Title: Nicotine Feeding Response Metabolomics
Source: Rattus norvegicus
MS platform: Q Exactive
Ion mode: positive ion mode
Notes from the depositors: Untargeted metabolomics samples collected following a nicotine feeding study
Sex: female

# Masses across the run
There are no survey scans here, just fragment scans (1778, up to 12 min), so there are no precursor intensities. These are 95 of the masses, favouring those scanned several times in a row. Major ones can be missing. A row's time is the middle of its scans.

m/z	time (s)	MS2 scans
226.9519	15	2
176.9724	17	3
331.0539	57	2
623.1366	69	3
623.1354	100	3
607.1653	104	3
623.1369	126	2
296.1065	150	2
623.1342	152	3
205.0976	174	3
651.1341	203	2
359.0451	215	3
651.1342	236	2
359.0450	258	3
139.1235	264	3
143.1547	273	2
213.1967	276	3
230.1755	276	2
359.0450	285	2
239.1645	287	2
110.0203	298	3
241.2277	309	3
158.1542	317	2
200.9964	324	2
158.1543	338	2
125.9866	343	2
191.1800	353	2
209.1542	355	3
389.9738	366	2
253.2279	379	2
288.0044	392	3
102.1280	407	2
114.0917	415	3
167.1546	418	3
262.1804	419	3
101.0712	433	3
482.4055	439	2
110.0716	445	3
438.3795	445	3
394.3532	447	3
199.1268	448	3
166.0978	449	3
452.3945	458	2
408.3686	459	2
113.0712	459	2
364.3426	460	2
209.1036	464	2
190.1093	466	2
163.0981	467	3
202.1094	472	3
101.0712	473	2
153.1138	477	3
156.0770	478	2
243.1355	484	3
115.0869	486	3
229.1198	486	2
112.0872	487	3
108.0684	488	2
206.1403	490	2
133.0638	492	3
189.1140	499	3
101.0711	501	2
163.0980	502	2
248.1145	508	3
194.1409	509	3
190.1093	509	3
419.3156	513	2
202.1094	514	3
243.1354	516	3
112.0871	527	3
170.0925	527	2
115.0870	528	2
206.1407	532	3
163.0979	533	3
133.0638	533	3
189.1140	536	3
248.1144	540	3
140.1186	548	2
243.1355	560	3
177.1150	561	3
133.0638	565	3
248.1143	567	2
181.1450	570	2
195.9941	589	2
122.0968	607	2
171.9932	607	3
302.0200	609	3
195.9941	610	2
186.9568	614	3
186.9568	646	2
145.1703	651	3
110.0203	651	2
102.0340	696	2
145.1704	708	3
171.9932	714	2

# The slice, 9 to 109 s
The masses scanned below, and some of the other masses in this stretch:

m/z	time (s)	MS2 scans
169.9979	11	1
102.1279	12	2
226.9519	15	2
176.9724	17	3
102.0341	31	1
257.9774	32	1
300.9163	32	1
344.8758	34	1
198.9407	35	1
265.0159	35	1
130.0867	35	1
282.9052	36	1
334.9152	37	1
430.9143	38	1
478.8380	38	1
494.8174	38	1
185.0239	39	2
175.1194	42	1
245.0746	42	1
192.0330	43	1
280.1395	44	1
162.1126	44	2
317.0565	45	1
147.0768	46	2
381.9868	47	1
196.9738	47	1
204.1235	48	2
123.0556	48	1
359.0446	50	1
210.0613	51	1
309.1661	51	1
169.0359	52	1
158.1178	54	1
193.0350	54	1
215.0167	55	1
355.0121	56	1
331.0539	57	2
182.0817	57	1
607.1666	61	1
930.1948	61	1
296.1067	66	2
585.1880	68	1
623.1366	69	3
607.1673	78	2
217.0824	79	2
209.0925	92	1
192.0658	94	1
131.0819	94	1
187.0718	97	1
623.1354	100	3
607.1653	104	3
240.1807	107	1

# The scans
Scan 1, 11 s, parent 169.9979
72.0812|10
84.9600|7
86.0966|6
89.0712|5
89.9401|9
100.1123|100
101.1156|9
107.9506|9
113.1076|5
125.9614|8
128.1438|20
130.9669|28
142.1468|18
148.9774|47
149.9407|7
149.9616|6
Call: No annotation.

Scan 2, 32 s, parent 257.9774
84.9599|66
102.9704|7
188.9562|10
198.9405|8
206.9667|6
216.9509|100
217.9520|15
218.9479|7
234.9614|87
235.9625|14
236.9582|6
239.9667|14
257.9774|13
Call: Likely inorganic or metal-containing ion. Confidence 0.80.

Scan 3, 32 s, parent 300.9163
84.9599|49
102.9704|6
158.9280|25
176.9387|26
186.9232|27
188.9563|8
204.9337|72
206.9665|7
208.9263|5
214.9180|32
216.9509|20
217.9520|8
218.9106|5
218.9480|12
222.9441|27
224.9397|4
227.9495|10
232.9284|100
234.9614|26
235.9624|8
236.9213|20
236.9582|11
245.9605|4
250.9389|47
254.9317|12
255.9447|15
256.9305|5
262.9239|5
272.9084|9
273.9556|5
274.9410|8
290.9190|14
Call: Likely inorganic or metal-containing ion. Confidence 0.80.

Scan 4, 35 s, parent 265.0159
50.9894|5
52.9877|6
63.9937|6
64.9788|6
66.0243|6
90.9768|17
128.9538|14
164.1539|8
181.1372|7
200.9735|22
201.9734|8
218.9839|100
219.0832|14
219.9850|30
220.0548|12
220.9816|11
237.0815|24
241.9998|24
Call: Likely inorganic or metal-containing ion. Confidence 0.80.

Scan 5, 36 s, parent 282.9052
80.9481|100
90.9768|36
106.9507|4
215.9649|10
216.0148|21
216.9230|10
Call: Likely inorganic or metal-containing ion. Confidence 0.80.

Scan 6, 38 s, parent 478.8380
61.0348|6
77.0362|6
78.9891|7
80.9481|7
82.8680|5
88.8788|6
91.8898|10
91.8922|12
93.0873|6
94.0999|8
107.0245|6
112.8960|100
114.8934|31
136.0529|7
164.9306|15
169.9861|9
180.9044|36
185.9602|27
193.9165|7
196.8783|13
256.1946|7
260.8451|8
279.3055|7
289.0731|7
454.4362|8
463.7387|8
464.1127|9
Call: Likely inorganic or metal-containing ion. Confidence 0.65.

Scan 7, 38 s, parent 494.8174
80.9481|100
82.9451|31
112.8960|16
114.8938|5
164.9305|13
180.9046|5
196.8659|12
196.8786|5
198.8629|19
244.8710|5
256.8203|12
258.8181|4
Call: Likely inorganic or metal-containing ion. Confidence 0.65.

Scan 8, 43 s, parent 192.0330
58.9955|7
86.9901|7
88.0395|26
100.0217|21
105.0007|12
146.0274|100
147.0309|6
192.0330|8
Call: [M+H]+ of C6H9NO4S; best candidate, uncertain: 2-methyl-1,3-thiazolidine-2,4-dicarboxylic acid, CC1(C(=O)O)NC(C(=O)O)CS1. Confidence 0.50.
Possible structures for C6H9NO4S [M+H]+ (probability):
- 0.50 2-methyl-1,3-thiazolidine-2,4-dicarboxylic acid, CC1(C(=O)O)NC(C(=O)O)CS1
- 0.08 2-(carboxymethyl)-1,3-thiazolidine-4-carboxylic acid, O=C(O)CC1NC(C(=O)O)CS1
- 0.05 2-methyl-1,3-thiazolidine-2,5-dicarboxylic acid, CC1(C(=O)O)NCC(C(=O)O)S1
- 0.04 thiomorpholine-3,5-dicarboxylic acid, O=C(O)C1CSCC(C(=O)O)N1
- 0.33 none of these
Fragment ions:
- m/z 58.9955 C2H3S+
- m/z 86.9901 C3H3OS+
- m/z 88.0395 C3H6NO2+
- m/z 100.0217 C4H6NS+
- m/z 105.0007 C3H5O2S+
- m/z 146.0274 C5H8NO2S+
- m/z 192.0330 C6H10NO4S+ (precursor)

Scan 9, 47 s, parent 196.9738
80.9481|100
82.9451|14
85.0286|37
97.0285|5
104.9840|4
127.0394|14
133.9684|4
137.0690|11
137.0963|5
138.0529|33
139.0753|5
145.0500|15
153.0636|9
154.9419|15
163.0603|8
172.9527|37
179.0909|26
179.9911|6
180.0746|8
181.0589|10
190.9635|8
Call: No confident match or formula.

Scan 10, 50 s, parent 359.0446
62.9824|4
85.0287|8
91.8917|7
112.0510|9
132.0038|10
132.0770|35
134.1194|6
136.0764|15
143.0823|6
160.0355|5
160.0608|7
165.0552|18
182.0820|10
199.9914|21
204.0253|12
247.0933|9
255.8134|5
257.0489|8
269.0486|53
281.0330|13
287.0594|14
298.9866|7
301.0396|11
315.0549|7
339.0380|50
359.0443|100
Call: Mass differences fit HF to 339.0380, CO2 to 315.0549. Small ions: 136.0764 C8H10NO+, 85.0287 C4H5O2+.

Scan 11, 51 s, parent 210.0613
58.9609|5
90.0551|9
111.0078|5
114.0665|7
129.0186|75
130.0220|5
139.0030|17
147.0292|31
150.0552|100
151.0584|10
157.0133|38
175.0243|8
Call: The ion is C6H12NO7+. Confidence 0.99.
Possible structures for C6H8O7 [M+NH4]+ (probability):
- 0.35 Citric acid, O=C(O)CC(O)(CC(=O)O)C(=O)O
- 0.65 none of these
Fragment ions:
- m/z 111.0078 C5H3O3+
- m/z 129.0186 C5H5O4+
- m/z 147.0292 C5H7O5+
- m/z 157.0133 C6H5O5+
- m/z 175.0243 C6H7O6+

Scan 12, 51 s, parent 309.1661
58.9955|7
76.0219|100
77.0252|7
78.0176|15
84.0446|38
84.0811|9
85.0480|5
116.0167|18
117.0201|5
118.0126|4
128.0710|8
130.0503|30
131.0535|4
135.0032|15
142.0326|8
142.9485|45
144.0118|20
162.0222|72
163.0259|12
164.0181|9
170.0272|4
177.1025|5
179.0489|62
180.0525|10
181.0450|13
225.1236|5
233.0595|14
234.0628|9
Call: The ion is C12H25N2O7+. This scan alone may not settle the call. Much of the strong signal is not assigned to this ion.

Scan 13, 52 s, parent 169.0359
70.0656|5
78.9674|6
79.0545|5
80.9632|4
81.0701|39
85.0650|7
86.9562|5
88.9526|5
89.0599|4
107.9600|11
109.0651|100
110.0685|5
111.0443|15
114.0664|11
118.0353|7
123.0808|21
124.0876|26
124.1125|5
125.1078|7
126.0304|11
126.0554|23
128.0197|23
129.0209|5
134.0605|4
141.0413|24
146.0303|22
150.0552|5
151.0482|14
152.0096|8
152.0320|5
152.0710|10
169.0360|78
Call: The ion is C5H5N4O3+. This scan alone may not settle the call. Much of the strong signal is not assigned to this ion.

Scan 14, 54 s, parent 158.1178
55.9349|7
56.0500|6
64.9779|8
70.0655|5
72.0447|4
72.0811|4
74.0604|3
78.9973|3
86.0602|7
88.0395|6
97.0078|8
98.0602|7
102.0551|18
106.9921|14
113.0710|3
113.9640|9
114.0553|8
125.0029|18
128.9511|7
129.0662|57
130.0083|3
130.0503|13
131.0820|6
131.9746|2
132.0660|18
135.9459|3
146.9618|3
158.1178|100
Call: Tentative composition C8H16NO2+. Much of the strong signal is not assigned to this ion.

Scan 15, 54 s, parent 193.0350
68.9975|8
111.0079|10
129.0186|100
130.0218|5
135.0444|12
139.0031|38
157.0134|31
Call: Neutral formula C6H8O7 ([M+H]+); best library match Citric acid, SMILES O=C(O)CC(O)(CC(=O)O)C(=O)O.
Fragment ions:
- m/z 68.9975 C3HO2+
- m/z 111.0079 C5H3O3+
- m/z 129.0186 C5H5O4+
- m/z 157.0134 C6H5O5+

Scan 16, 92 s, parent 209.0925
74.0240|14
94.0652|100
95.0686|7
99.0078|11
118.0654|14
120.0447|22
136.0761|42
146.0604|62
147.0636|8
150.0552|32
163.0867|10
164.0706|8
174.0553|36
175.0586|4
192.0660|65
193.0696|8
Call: Putatively Kynurenine (C10H12N2O3, [M+H]+): Nc1ccccc1C(=O)CC(N)C(=O)O.
Fragment ions:
- m/z 74.0240 C2H4NO2+
- m/z 94.0652 C6H8N+ (piece *c1ccccc1N)
- m/z 99.0078 C4H3O3+
- m/z 118.0654 C8H8N+
- m/z 120.0447 C7H6NO+ (piece *C(=O)c1ccccc1N)
- m/z 136.0761 C8H10NO+ (piece *CC(=O)c1ccccc1N)
- m/z 146.0604 C9H8NO+
- m/z 150.0552 C8H8NO2+
- m/z 163.0867 C9H11N2O+
- m/z 164.0706 C9H10NO2+
- m/z 174.0553 C10H8NO2+
- m/z 192.0660 C10H10NO3+

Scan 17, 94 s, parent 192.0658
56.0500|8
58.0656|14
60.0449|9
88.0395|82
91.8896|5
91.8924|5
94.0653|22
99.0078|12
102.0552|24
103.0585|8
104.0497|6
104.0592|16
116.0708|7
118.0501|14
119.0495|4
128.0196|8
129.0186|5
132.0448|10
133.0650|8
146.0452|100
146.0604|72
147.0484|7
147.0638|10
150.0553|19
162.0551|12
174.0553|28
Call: Elutes with scan 16, and together they fit one molecule, C10H12N2O3, as [M+H]+ there and [M+H-NH3]+ here. That would make the ion C10H10NO3+.
Possible structures for C10H9NO3 [M+H]+ (probability):
- 0.40 4-anilino-4-oxobut-2-enoic acid, O=C(O)C=CC(=O)Nc1ccccc1
- 0.60 none of these
Fragment ions:
- m/z 56.0500 C3H6N+
- m/z 60.0449 C2H6NO+
- m/z 88.0395 C3H6NO2+
- m/z 94.0653 C6H8N+
- m/z 99.0078 C4H3O3+
- m/z 104.0497 C7H6N+
- m/z 119.0495 C8H7O+
- m/z 132.0448 C8H6NO+
- m/z 133.0650 C9H9O+
- m/z 146.0604 C9H8NO+
- m/z 150.0553 C8H8NO2+
- m/z 162.0551 C9H8NO2+
- m/z 174.0553 C10H8NO2+

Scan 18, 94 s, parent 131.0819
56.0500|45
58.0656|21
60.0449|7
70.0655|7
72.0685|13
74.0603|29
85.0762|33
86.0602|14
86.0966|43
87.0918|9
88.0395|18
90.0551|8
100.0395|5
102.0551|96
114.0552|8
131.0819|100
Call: Ion C5H11N2O2+, likely [M+H]+ of C5H10N2O2; structure open. Confidence 0.88.
Possible structures for C5H10N2O2 [M+H]+ (probability):
- 0.26 2-imidazolidin-1-ylacetic acid, O=C(O)CN1CCNC1
- 0.74 none of these
Fragment ions:
- m/z 56.0500 C3H6N+
- m/z 58.0656 C3H8N+
- m/z 60.0449 C2H6NO+
- m/z 70.0655 C4H8N+
- m/z 74.0603 C3H8NO+
- m/z 85.0762 C4H9N2+
- m/z 86.0602 C4H8NO+
- m/z 87.0918 C4H11N2+
- m/z 88.0395 C3H6NO2+
- m/z 90.0551 C3H8NO2+
- m/z 100.0395 C4H6NO2+
- m/z 102.0551 C4H8NO2+
- m/z 114.0552 C5H8NO2+
- m/z 131.0819 C5H11N2O2+ (precursor)

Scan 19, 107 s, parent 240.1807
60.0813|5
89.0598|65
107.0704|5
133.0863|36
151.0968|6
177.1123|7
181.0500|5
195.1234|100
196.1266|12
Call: [M+NH4]+ of C10H22O5, probably 3,6,9,12-Tetraoxatetradecan-1-ol, CCOCCOCCOCCOCCO. Confidence 0.73.
Possible structures for C10H22O5 [M+NH4]+ (probability):
- 0.73 3,6,9,12-Tetraoxatetradecan-1-ol, CCOCCOCCOCCOCCO
- 0.27 none of these
Fragment ions:
- m/z 89.0598 C4H9O2+
- m/z 107.0704 C4H11O3+ (piece *OCCOCCO)
- m/z 151.0968 C6H15O4+ (piece *OCCOCCOCCO)
- m/z 177.1123 C8H17O4+
- m/z 195.1234 C8H19O5+

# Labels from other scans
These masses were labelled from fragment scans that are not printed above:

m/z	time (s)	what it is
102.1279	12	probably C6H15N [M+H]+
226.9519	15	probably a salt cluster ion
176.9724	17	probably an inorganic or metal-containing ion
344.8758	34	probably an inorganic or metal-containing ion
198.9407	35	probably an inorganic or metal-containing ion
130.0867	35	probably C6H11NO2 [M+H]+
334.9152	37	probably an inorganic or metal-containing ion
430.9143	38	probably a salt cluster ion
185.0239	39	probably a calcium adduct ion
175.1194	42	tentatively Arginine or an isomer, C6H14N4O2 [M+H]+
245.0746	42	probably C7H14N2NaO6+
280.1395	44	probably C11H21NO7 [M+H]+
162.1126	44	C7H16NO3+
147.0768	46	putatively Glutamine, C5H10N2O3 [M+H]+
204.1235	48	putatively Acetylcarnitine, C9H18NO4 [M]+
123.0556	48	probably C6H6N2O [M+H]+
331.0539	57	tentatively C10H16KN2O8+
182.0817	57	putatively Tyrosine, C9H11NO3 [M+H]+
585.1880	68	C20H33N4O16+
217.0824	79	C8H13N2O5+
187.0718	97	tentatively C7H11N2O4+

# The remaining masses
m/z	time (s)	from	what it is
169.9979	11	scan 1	unknown
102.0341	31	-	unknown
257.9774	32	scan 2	probably an inorganic or metal-containing ion
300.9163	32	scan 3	probably an inorganic or metal-containing ion
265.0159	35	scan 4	probably an inorganic or metal-containing ion
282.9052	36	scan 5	probably an inorganic or metal-containing ion
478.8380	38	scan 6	probably an inorganic or metal-containing ion
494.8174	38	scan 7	probably an inorganic or metal-containing ion
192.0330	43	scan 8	tentatively 2-methyl-1,3-thiazolidine-2,4-dicarboxylic acid, C6H9NO4S [M+H]+
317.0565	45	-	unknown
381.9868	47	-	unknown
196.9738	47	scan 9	unknown
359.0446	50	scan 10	unknown
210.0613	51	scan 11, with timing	probably [M+NH4]+ of the molecule that gives 193.0350 (putatively Citric acid)
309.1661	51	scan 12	probably C12H25N2O7+ (the spectrum may be mixed)
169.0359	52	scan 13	probably C5H5N4O3+ (the spectrum may be mixed)
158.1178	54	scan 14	tentatively C8H16NO2+ (the spectrum may be mixed)
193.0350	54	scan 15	putatively Citric acid, C6H8O7 [M+H]+
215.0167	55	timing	probably [M+Na]+ of the molecule that gives 193.0350 (putatively Citric acid)
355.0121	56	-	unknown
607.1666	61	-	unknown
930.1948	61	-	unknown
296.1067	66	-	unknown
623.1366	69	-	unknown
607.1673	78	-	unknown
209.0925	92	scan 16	putatively Kynurenine, C10H12N2O3 [M+H]+
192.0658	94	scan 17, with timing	probably [M+H-NH3]+ of the molecule that gives 209.0925 (putatively Kynurenine)
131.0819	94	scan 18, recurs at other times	probably C5H10N2O2 [M+H]+ (perhaps background, or a peak's tail)
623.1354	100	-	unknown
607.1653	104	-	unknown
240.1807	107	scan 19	likely 3,6,9,12-Tetraoxatetradecan-1-ol, C10H22O5 [M+NH4]+, usually a lab contaminant

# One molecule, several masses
- At 54 s, 3 masses probably come from one molecule, putatively Citric acid (C6H8O7): 193.0350 [M+H]+, 215.0167 [M+Na]+ and 210.0613 [M+NH4]+.
- At 92 s, 2 masses probably come from one molecule, putatively Kynurenine (C10H12N2O3): 209.0925 [M+H]+ and 192.0658 [M+H-NH3]+.